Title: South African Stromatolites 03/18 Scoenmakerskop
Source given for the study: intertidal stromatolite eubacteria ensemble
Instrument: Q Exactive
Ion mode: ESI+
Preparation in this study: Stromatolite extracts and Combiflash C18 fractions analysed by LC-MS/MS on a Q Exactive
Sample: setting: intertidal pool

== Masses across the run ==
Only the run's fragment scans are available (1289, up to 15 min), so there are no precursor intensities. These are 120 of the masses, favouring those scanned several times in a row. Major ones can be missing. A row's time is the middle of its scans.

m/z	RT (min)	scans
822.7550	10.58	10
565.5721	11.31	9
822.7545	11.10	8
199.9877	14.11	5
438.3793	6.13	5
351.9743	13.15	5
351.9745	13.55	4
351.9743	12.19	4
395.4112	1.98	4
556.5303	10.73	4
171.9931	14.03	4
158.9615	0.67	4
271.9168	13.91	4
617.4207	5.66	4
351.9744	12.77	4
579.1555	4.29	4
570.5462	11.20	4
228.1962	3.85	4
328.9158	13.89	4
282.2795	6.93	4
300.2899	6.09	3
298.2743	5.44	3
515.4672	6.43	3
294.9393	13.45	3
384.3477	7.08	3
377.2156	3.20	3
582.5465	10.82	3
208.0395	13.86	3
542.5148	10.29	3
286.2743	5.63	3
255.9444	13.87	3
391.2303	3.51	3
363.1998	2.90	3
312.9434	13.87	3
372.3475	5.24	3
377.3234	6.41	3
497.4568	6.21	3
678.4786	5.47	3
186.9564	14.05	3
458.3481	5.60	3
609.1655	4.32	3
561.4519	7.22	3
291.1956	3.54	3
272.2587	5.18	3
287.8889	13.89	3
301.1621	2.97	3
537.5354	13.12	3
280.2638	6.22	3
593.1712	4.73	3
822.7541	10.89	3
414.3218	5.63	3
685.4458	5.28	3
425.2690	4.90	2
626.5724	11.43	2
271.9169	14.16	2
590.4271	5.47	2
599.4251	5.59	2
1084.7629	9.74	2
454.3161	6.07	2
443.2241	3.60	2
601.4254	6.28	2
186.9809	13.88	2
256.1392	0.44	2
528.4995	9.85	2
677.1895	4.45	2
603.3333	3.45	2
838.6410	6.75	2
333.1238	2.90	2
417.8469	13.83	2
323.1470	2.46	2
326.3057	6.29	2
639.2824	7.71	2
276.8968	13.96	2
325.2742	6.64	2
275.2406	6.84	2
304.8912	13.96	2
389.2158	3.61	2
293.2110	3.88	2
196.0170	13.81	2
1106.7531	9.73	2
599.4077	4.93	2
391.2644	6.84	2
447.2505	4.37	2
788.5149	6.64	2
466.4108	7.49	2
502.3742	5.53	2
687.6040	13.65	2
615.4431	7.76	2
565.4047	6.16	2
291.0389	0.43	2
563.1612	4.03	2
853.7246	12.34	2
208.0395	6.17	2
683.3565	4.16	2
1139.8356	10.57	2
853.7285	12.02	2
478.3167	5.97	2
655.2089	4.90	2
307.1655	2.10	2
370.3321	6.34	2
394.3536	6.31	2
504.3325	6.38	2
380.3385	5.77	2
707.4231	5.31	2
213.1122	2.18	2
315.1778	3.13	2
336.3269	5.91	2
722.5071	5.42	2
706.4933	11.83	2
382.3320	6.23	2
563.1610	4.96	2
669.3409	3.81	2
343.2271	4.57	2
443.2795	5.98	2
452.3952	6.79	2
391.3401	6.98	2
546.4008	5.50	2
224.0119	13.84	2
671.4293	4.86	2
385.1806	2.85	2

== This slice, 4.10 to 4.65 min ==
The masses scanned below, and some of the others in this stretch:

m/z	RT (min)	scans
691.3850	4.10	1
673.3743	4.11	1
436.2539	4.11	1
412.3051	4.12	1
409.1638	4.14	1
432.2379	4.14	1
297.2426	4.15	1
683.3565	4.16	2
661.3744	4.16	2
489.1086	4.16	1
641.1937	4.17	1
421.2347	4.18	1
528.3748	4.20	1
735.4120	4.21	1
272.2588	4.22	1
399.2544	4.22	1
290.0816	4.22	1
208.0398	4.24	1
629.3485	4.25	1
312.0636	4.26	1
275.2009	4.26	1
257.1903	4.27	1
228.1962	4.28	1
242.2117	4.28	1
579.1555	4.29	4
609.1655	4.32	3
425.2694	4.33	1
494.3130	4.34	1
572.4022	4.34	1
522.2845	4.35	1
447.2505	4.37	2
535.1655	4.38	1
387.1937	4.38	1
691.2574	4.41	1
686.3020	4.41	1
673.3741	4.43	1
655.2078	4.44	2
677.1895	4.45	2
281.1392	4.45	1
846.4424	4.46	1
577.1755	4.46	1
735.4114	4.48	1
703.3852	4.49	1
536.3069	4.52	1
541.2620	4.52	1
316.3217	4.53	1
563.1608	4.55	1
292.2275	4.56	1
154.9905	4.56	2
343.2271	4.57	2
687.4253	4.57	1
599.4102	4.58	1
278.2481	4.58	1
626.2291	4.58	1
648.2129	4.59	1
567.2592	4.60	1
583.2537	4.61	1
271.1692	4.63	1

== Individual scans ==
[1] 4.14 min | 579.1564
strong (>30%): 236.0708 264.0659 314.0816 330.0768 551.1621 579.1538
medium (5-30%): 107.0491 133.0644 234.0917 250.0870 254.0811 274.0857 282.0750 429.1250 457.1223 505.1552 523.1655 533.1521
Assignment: C36H23N2O6+; most likely C36H22N2O6 as [M+H]+. No structure assigned.
Peak formulas, by exact mass:
579.1538 precursor
551.1621 C35H23N2O5+ (CO lost)
533.1521 C35H21N2O4+ (CH2O2 lost)
523.1655 C34H23N2O4+ (C2O2 lost)
505.1552 C34H21N2O3+ (C2H2O3 lost)
429.1250 C28H17N2O3+ (C8H6O3 lost)
330.0768 C20H12NO4+
314.0816 C20H12NO3+
282.0750 C16H12NO4+
274.0857 C18H12NO2+
264.0659 C16H10NO3+
254.0811 C15H12NO3+
250.0870 C16H12NO2+
236.0708 C15H10NO2+
234.0917 C16H12NO+
133.0644 C9H9O+
107.0491 C7H7O+

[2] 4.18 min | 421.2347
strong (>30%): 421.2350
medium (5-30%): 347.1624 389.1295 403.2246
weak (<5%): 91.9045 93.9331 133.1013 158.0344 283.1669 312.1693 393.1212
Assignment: Ion formula C25H34NaO4+; adduct and structure open. This ion alone may not settle the call.
Peak formulas, by exact mass:
421.2350 precursor
403.2246 C25H32NaO3+ (H2O lost)
347.1624 C21H24NaO3+ (C4H10O lost)
312.1693 C18H25NaO3+•
283.1669 C17H24NaO2+ (C8H10O2 lost)
158.0344 C8H7NaO2+•
133.1013 C10H13+

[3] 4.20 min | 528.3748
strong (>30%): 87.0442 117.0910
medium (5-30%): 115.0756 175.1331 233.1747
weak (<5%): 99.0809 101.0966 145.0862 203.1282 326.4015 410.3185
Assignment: C25H54NO10+; most likely C25H50O10 as [M+NH4]+. No structure assigned.
Peak formulas, by exact mass:
233.1747 C12H25O4+
175.1331 C9H19O3+
117.0910 C6H13O2+
115.0756 C6H11O2+
87.0442 C4H7O2+

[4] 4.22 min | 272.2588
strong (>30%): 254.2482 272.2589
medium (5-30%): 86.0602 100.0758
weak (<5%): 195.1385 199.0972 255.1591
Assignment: C16H34NO2+; most likely C16H33NO2 as [M+H]+. No structure assigned.
Peak formulas, by exact mass:
272.2589 precursor
254.2482 C16H32NO+ (H2O lost)
100.0758 C5H10NO+ (C11H24O lost)
86.0602 C4H8NO+ (C12H26O lost)
Ranked candidates for C16H33NO2 [M+H]+:
11% CCCCCCCCCCCCN1CCOC(O)C1 (in silico)
89% something else

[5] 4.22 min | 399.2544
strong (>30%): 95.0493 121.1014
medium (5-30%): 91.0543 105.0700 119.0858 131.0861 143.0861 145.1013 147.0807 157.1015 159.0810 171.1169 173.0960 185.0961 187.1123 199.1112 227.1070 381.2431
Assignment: C25H35O4+; most likely C25H34O4 as [M+H]+. No structure assigned.
Peak formulas, by exact mass:
381.2431 C25H33O3+ (H2O lost)
227.1070 C15H15O2+ (C10H20O2 lost)
199.1112 C14H15O+
187.1123 C13H15O+
185.0961 C13H13O+
173.0960 C12H13O+
171.1169 C13H15+
159.0810 C11H11O+
157.1015 C12H13+
147.0807 C10H11O+
145.1013 C11H13+
143.0861 C11H11+
131.0861 C10H11+
121.1014 C9H13+
119.0858 C9H11+
105.0700 C8H9+
95.0493 C6H7O+
91.0543 C7H7+

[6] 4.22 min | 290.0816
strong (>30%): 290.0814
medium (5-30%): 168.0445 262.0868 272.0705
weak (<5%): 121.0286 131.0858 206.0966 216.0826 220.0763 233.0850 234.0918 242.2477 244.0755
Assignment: C18H12NO3+; most likely C18H11NO3 as [M+H]+. No structure assigned.
Peak formulas, by exact mass:
290.0814 precursor
272.0705 C18H10NO2+ (H2O lost)
262.0868 C17H12NO2+ (CO lost)
244.0755 C17H10NO+ (CH2O2 lost)
234.0918 C16H12NO+ (C2O2 lost)
220.0763 C15H10NO+ (C3H2O2 lost)
206.0966 C15H12N+ (C3O3 lost)
168.0445 C11H6NO+ (C7H6O2 lost)
121.0286 C7H5O2+ (C11H7NO lost)

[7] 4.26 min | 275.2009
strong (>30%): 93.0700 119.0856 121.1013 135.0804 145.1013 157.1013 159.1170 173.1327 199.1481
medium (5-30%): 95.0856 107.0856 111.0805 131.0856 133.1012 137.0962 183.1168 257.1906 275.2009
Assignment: Ion formula C18H27O2+; adduct and structure open.
Peak formulas, by exact mass:
275.2009 precursor
257.1906 C18H25O+ (H2O lost)
199.1481 C15H19+ (C3H8O2 lost)
173.1327 C13H17+ (C5H10O2 lost)
159.1170 C12H15+ (C6H12O2 lost)
157.1013 C12H13+ (C6H14O2 lost)
145.1013 C11H13+ (C7H14O2 lost)
137.0962 C9H13O+ (C9H14O lost)
135.0804 C9H11O+ (C9H16O lost)
133.1012 C10H13+ (C8H14O2 lost)
131.0856 C10H11+ (C8H16O2 lost)
121.1013 C9H13+ (C9H14O2 lost)
119.0856 C9H11+ (C9H16O2 lost)
111.0805 C7H11O+ (C11H16O lost)
107.0856 C8H11+ (C10H16O2 lost)
95.0856 C7H11+ (C11H16O2 lost)
93.0700 C7H9+ (C11H18O2 lost)

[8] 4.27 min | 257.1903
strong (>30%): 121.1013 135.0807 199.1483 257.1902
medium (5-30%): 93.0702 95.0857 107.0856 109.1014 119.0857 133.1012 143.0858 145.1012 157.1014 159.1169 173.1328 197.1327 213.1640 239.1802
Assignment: Ion formula C18H25O+; adduct and structure open.
Peak formulas, by exact mass:
257.1902 precursor
239.1802 C18H23+ (H2O lost)
213.1640 C16H21+ (C2H4O lost)
199.1483 C15H19+ (C3H6O lost)
197.1327 C15H17+ (C3H8O lost)
173.1328 C13H17+ (C5H8O lost)
159.1169 C12H15+ (C6H10O lost)
157.1014 C12H13+ (C6H12O lost)
145.1012 C11H13+ (C7H12O lost)
143.0858 C11H11+ (C7H14O lost)
135.0807 C9H11O+ (C9H14 lost)
133.1012 C10H13+ (C8H12O lost)
121.1013 C9H13+ (C9H12O lost)
119.0857 C9H11+ (C9H14O lost)
109.1014 C8H13+ (C10H12O lost)
107.0856 C8H11+ (C10H14O lost)
95.0857 C7H11+ (C11H14O lost)
93.0702 C7H9+ (C11H16O lost)

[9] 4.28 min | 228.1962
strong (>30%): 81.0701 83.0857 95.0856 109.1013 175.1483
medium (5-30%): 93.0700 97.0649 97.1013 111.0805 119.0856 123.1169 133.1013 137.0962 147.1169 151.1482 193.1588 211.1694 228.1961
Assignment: Ion formula C13H26NO2+; adduct and structure open. Class: Fatty Acyls.
Peak formulas, by exact mass:
228.1961 precursor
211.1694 C13H23O2+ (NH3 lost)
193.1588 C13H21O+ (H2O + NH3 lost)
175.1483 C13H19+ (2 H2O + NH3 lost)
151.1482 C11H19+ (C2H7NO2 lost)
147.1169 C11H15+
133.1013 C10H13+
123.1169 C9H15+ (C4H11NO2 lost)
119.0856 C9H11+
111.0805 C7H11O+ (C6H15NO lost)
109.1013 C8H13+ (C5H13NO2 lost)
97.1013 C7H13+ (C6H13NO2 lost)
97.0649 C6H9O+ (C7H17NO lost)
95.0856 C7H11+ (C6H15NO2 lost)
93.0700 C7H9+
83.0857 C6H11+ (C7H15NO2 lost)
81.0701 C6H9+ (C7H17NO2 lost)

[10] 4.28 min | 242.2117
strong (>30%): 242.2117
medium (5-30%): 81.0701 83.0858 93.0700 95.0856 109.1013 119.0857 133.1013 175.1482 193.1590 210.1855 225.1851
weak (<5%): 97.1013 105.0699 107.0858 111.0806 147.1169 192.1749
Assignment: Ion formula C14H28NO2+; adduct and structure open.
Peak formulas, by exact mass:
242.2117 precursor
225.1851 C14H25O2+ (NH3 lost)
210.1855 C13H24NO+ (CH4O lost)
193.1590 C13H21O+
192.1749 C13H22N+
175.1482 C13H19+
147.1169 C11H15+
133.1013 C10H13+
119.0857 C9H11+
111.0806 C7H11O+ (C7H17NO lost)
109.1013 C8H13+ (C6H15NO2 lost)
107.0858 C8H11+
105.0699 C8H9+
97.1013 C7H13+ (C7H15NO2 lost)
95.0856 C7H11+ (C7H17NO2 lost)
93.0700 C7H9+
83.0858 C6H11+ (C8H17NO2 lost)
81.0701 C6H9+ (C8H19NO2 lost)

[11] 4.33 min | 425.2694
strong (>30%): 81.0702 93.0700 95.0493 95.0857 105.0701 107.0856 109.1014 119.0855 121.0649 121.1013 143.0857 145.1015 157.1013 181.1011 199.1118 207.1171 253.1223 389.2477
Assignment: Best ion formula, uncertain: C27H37O4+.
Peak formulas, by exact mass:
389.2477 C27H33O2+ (2 H2O lost)
253.1223 C17H17O2+ (C10H20O2 lost)
207.1171 C16H15+
199.1118 C14H15O+
181.1011 C14H13+
157.1013 C12H13+
145.1015 C11H13+
143.0857 C11H11+
121.1013 C9H13+
121.0649 C8H9O+
119.0855 C9H11+
109.1014 C8H13+
107.0856 C8H11+
105.0701 C8H9+
95.0857 C7H11+
95.0493 C6H7O+
93.0700 C7H9+
81.0702 C6H9+

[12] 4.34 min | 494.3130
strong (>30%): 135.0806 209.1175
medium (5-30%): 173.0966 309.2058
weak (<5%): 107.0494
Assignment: [M+NH4]+ of C27H40O7, probably CCCCOCCOCC(O)COc1ccc(C(C)(C)c2ccc(OCC(O)CO)cc2)cc1.
Peak formulas, by exact mass:
309.2058 C18H29O4+ (C9H15NO3 lost)
209.1175 C12H17O3+ (piece *C(C)(C)c1ccc(OCC(O)CO)cc1)
173.0966 C12H13O+
135.0806 C9H11O+
Ranked candidates for C27H40O7 [M+NH4]+:
78% CCCCOCCOCC(O)COc1ccc(C(C)(C)c2ccc(OCC(O)CO)cc2)cc1
22% something else

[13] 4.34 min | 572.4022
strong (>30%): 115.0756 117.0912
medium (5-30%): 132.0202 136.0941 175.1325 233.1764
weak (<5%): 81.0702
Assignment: C27H58NO11+; most likely C27H54O11 as [M+NH4]+. No structure assigned.
Peak formulas, by exact mass:
175.1325 C9H19O3+
117.0912 C6H13O2+
115.0756 C6H11O2+
81.0702 C6H9+

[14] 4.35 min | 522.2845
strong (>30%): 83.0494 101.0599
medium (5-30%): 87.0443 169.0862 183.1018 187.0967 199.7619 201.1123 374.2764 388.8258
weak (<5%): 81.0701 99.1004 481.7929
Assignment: Formula candidates: C31H40NO6+, score 0.61; C24H45NO9P+, score 0.10. Assuming C31H40NO6+: assigned ions: 201.1123 C10H17O4+, 187.0967 C9H15O4+, 183.1018 C10H15O3+, 169.0862 C9H13O3+, 101.0599 C5H9O2+, 87.0443 C4H7O2+, 83.0494 C5H7O+, 81.0701 C6H9+.

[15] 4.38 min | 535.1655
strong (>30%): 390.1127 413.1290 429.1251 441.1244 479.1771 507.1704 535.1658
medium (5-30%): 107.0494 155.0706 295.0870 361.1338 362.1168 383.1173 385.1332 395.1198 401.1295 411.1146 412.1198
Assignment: C35H23N2O4+; most likely C35H22N2O4 as [M+H]+. No structure assigned.
Peak formulas, by exact mass:
535.1658 precursor
507.1704 C34H23N2O3+ (CO lost)
479.1771 C33H23N2O2+ (C2O2 lost)
441.1244 C29H17N2O3+ (C6H6O lost)
429.1251 C28H17N2O3+ (C7H6O lost)
413.1290 C28H17N2O2+ (C7H6O2 lost)
412.1198 C28H16N2O2+•
411.1146 C28H15N2O2+ (C7H8O2 lost)
401.1295 C27H17N2O2+ (C8H6O2 lost)
395.1198 C28H15N2O+ (C7H8O3 lost)
390.1127 C26H16NO3+ (C9H7NO lost)
385.1332 C27H17N2O+ (C8H6O3 lost)
383.1173 C27H15N2O+ (C8H8O3 lost)
362.1168 C25H16NO2+ (C10H7NO2 lost)
361.1338 C25H17N2O+ (C10H6O3 lost)
295.0870 C20H11N2O+
107.0494 C7H7O+
Ranked candidates for C35H22N2O4 [M+H]+:
14% O=C1C(=Cc2ccc(O)cc2)c2[nH]c3ccccc3c2C1=C1C(=O)C(c2ccc(O)cc2)c2[nH]c3ccccc3c21 (in silico)
86% something else

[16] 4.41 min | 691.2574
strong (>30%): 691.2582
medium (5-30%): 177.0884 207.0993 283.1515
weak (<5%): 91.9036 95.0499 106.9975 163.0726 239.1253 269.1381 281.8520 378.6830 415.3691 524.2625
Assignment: Best ion formula, uncertain: C32H44NaO15+.
Peak formulas, by exact mass:
691.2582 precursor
283.1515 C13H24NaO5+
269.1381 C14H21O5+
239.1253 C11H20NaO4+
207.0993 C10H16NaO3+
177.0884 C9H14NaO2+
163.0726 C8H12NaO2+
106.9975 C2H3O5+
95.0499 C6H7O+

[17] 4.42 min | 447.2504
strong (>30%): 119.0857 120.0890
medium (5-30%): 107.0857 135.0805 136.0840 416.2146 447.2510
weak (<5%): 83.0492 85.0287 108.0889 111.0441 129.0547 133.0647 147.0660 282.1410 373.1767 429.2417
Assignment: Best ion formula, uncertain: C22H40O7P+. This ion alone may not settle the call.
Peak formulas, by exact mass:
447.2510 precursor
135.0805 C9H11O+
119.0857 C9H11+
107.0857 C8H11+

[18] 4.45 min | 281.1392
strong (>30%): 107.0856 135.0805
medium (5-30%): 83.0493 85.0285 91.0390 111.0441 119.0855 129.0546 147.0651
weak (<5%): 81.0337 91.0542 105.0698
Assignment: Ion formula C15H21O5+; adduct and structure open.
Peak formulas, by exact mass:
147.0651 C6H11O4+ (C9H10O lost)
135.0805 C9H11O+ (C6H10O4 lost)
129.0546 C6H9O3+ (C9H12O2 lost)
119.0855 C9H11+ (C6H10O5 lost)
111.0441 C6H7O2+ (C9H14O3 lost)
107.0856 C8H11+ (C7H10O5 lost)
91.0390 C3H7O3+ (C12H14O2 lost)
85.0285 C4H5O2+ (C11H16O3 lost)
83.0493 C5H7O+ (C10H14O4 lost)
Ranked candidates for C15H22O6 [M+H-H2O]+:
9% Cc1ccc(C2OC(CO)C(O)C(C(O)CO)O2)cc1C
5% Cc1ccc(C2OCC(O)C(C(O)C(O)CO)O2)c(C)c1
86% something else

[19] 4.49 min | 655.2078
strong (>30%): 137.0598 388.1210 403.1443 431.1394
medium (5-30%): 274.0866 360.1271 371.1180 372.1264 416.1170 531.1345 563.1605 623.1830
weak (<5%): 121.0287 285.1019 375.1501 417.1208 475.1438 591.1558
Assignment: Best ion formula, uncertain: C39H31N2O8+.
Peak formulas, by exact mass:
623.1830 C38H27N2O7+ (CH4O lost)
591.1558 C37H23N2O6+
563.1605 C36H23N2O5+ (C3H8O3 lost)
475.1438 C33H19N2O2+ (C6H12O6 lost)
431.1394 C28H19N2O3+
403.1443 C27H19N2O2+
388.1210 C26H16N2O2+•
375.1501 C26H19N2O+
371.1180 C26H15N2O+
274.0866 C18H12NO2+
137.0598 C8H9O2+
121.0287 C7H5O2+

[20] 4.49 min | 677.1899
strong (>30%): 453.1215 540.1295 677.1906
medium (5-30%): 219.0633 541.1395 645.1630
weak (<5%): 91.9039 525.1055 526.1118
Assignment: Best ion formula, uncertain: C39H30N2NaO8+. This ion alone may not settle the call.
Peak formulas, by exact mass:
677.1906 precursor
645.1630 C38H26N2NaO7+ (CH4O lost)
540.1295 C31H21N2NaO6+•
453.1215 C28H18N2NaO3+
219.0633 C10H12NaO4+

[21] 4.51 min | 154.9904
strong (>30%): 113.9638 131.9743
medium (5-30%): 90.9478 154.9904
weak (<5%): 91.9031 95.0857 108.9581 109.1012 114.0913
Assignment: Reads as iron adduct ion (FeC4H7N2O+).

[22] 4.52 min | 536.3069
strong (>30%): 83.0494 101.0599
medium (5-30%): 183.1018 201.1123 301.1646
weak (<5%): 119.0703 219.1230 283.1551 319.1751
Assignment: C25H46NO11+; most likely C25H42O11 as [M+NH4]+. No structure assigned.
Peak formulas, by exact mass:
301.1646 C15H25O6+
201.1123 C10H17O4+
183.1018 C10H15O3+
101.0599 C5H9O2+
83.0494 C5H7O+

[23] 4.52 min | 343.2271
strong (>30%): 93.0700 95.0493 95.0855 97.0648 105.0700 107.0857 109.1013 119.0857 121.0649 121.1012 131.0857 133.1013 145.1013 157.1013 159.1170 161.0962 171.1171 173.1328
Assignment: Ion formula C22H31O3+; adduct and structure open.
Peak formulas, by exact mass:
173.1328 C13H17+ (C9H14O3 lost)
171.1171 C13H15+ (C9H16O3 lost)
161.0962 C11H13O+ (C11H18O2 lost)
159.1170 C12H15+ (C10H16O3 lost)
157.1013 C12H13+ (C10H18O3 lost)
145.1013 C11H13+ (C11H18O3 lost)
133.1013 C10H13+
131.0857 C10H11+
121.1012 C9H13+
121.0649 C8H9O+
119.0857 C9H11+
109.1013 C8H13+
107.0857 C8H11+
105.0700 C8H9+
97.0648 C6H9O+
95.0855 C7H11+
95.0493 C6H7O+
93.0700 C7H9+

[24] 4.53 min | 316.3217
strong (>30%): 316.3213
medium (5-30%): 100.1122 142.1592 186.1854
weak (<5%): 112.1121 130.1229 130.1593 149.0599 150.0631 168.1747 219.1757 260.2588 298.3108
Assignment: C19H42NO2+; most likely C19H41NO2 as [M+H]+. No structure assigned.
Peak formulas, by exact mass:
316.3213 precursor
298.3108 C19H40NO+ (H2O lost)
260.2588 C15H34NO2+ (C4H8 lost)
186.1854 C11H24NO+ (C8H18O lost)
168.1747 C11H22N+
142.1592 C9H20N+ (C10H22O2 lost)
130.1593 C8H20N+ (C11H22O2 lost)
130.1229 C7H16NO+ (C12H26O lost)
112.1121 C7H14N+
100.1122 C6H14N+
Ranked candidates for C19H41NO2 [M+H]+:
41% 1-(dibutylamino)-3-octoxypropan-2-ol, CCCCCCCCOCC(O)CN(CCCC)CCCC
59% something else

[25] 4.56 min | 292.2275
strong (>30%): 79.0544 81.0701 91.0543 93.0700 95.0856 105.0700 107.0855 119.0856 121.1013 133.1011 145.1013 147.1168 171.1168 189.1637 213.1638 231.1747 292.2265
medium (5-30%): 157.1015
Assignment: A weak lead: NAE 16:3;O, C18H31NO3, [M+H-H2O]+.
Peak formulas, by exact mass:
292.2265 precursor
231.1747 C16H23O+ (C2H7NO lost)
213.1638 C16H21+
189.1637 C14H21+ (C4H9NO2 lost)
157.1015 C12H13+
147.1168 C11H15+ (C7H15NO2 lost)
145.1013 C11H13+ (C7H17NO2 lost)
133.1011 C10H13+ (C8H17NO2 lost)
121.1013 C9H13+ (C9H17NO2 lost)
119.0856 C9H11+ (C9H19NO2 lost)
107.0855 C8H11+ (C10H19NO2 lost)
105.0700 C8H9+ (C10H21NO2 lost)
95.0856 C7H11+ (C11H19NO2 lost)
93.0700 C7H9+ (C11H21NO2 lost)
91.0543 C7H7+
81.0701 C6H9+
79.0544 C6H7+

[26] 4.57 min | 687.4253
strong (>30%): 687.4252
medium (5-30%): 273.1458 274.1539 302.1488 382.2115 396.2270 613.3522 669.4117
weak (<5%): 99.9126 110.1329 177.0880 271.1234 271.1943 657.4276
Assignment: Formula candidates: C42H56N4NaO3+, score 0.09.

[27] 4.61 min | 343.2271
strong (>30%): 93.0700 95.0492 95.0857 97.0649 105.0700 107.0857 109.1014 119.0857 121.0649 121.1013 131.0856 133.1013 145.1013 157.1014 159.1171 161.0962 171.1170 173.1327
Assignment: Ion formula C22H31O3+; adduct and structure open.
Peak formulas, by exact mass:
173.1327 C13H17+ (C9H14O3 lost)
171.1170 C13H15+ (C9H16O3 lost)
161.0962 C11H13O+ (C11H18O2 lost)
159.1171 C12H15+ (C10H16O3 lost)
157.1014 C12H13+ (C10H18O3 lost)
145.1013 C11H13+ (C11H18O3 lost)
133.1013 C10H13+
131.0856 C10H11+
121.1013 C9H13+
121.0649 C8H9O+
119.0857 C9H11+
109.1014 C8H13+
107.0857 C8H11+
105.0700 C8H9+
97.0649 C6H9O+
95.0857 C7H11+
95.0492 C6H7O+
93.0700 C7H9+

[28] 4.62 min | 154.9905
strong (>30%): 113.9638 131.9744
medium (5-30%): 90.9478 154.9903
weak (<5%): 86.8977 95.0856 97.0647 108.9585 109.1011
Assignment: Reads as iron adduct ion (FeC4H7N2O+).

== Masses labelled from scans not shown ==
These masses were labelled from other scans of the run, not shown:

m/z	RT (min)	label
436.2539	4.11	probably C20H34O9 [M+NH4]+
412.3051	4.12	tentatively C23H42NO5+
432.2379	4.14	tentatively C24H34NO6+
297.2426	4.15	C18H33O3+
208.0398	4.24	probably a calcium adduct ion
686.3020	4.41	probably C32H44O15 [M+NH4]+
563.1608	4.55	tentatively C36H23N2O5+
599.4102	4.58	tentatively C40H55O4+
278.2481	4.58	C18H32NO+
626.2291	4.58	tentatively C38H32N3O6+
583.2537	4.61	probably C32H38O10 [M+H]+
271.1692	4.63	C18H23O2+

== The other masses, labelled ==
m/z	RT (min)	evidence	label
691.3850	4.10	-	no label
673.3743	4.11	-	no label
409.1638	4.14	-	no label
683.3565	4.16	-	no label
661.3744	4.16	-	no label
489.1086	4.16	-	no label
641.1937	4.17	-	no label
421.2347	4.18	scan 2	probably C25H34NaO4+
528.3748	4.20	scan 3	probably C25H50O10 [M+NH4]+
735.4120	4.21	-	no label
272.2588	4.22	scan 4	probably C16H33NO2 [M+H]+
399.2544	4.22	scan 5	probably C25H34O4 [M+H]+
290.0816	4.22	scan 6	probably C18H11NO3 [M+H]+
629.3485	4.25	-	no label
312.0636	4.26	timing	probably [M+Na]+ of the molecule that gives 290.0816 (C18H11NO3)
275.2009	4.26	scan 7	C18H27O2+
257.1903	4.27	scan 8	C18H25O+
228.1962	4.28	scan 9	C13H26NO2+
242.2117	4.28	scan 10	C14H28NO2+
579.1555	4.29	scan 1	probably C36H22N2O6 [M+H]+
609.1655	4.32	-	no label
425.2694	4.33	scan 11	tentatively C27H37O4+
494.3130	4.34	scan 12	likely CCCCOCCOCC(O)COc1ccc(C(C)(C)c2ccc(OCC(O)CO)cc2)cc1, C27H40O7 [M+NH4]+, usually a lab contaminant
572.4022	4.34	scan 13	probably C27H54O11 [M+NH4]+
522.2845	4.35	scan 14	no label
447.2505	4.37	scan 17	tentatively C22H40O7P+
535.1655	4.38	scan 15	probably C35H22N2O4 [M+H]+
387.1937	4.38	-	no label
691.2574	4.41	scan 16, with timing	probably [M+Na]+ of the molecule that gives 686.3020 (C32H44O15)
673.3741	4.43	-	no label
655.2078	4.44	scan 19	tentatively C39H31N2O8+
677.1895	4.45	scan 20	tentatively C39H30N2NaO8+
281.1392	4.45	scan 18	C15H21O5+
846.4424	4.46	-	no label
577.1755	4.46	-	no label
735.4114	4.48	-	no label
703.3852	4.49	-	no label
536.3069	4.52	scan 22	probably C25H42O11 [M+NH4]+
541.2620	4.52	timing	probably [M+Na]+ of the molecule that gives 536.3069 (C25H42O11)
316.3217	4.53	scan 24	probably C19H41NO2 [M+H]+
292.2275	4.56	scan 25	tentatively NAE 16:3;O, C18H31NO3 [M+H-H2O]+
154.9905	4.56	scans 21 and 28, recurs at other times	probably an iron adduct ion (perhaps background, or a peak's tail)
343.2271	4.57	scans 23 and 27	C22H31O3+
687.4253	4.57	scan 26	no label
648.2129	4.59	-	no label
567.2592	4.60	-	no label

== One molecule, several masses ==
- At 4.22 min, 2 masses probably come from one molecule, C18H11NO3: 290.0816 [M+H]+ and 312.0636 [M+Na]+.
- At 4.41 min, 2 masses probably come from one molecule, C32H44O15: 686.3020 [M+NH4]+ and 691.2574 [M+Na]+.
- At 4.52 min, 2 masses probably come from one molecule, C25H42O11: 536.3069 [M+NH4]+ and 541.2620 [M+Na]+.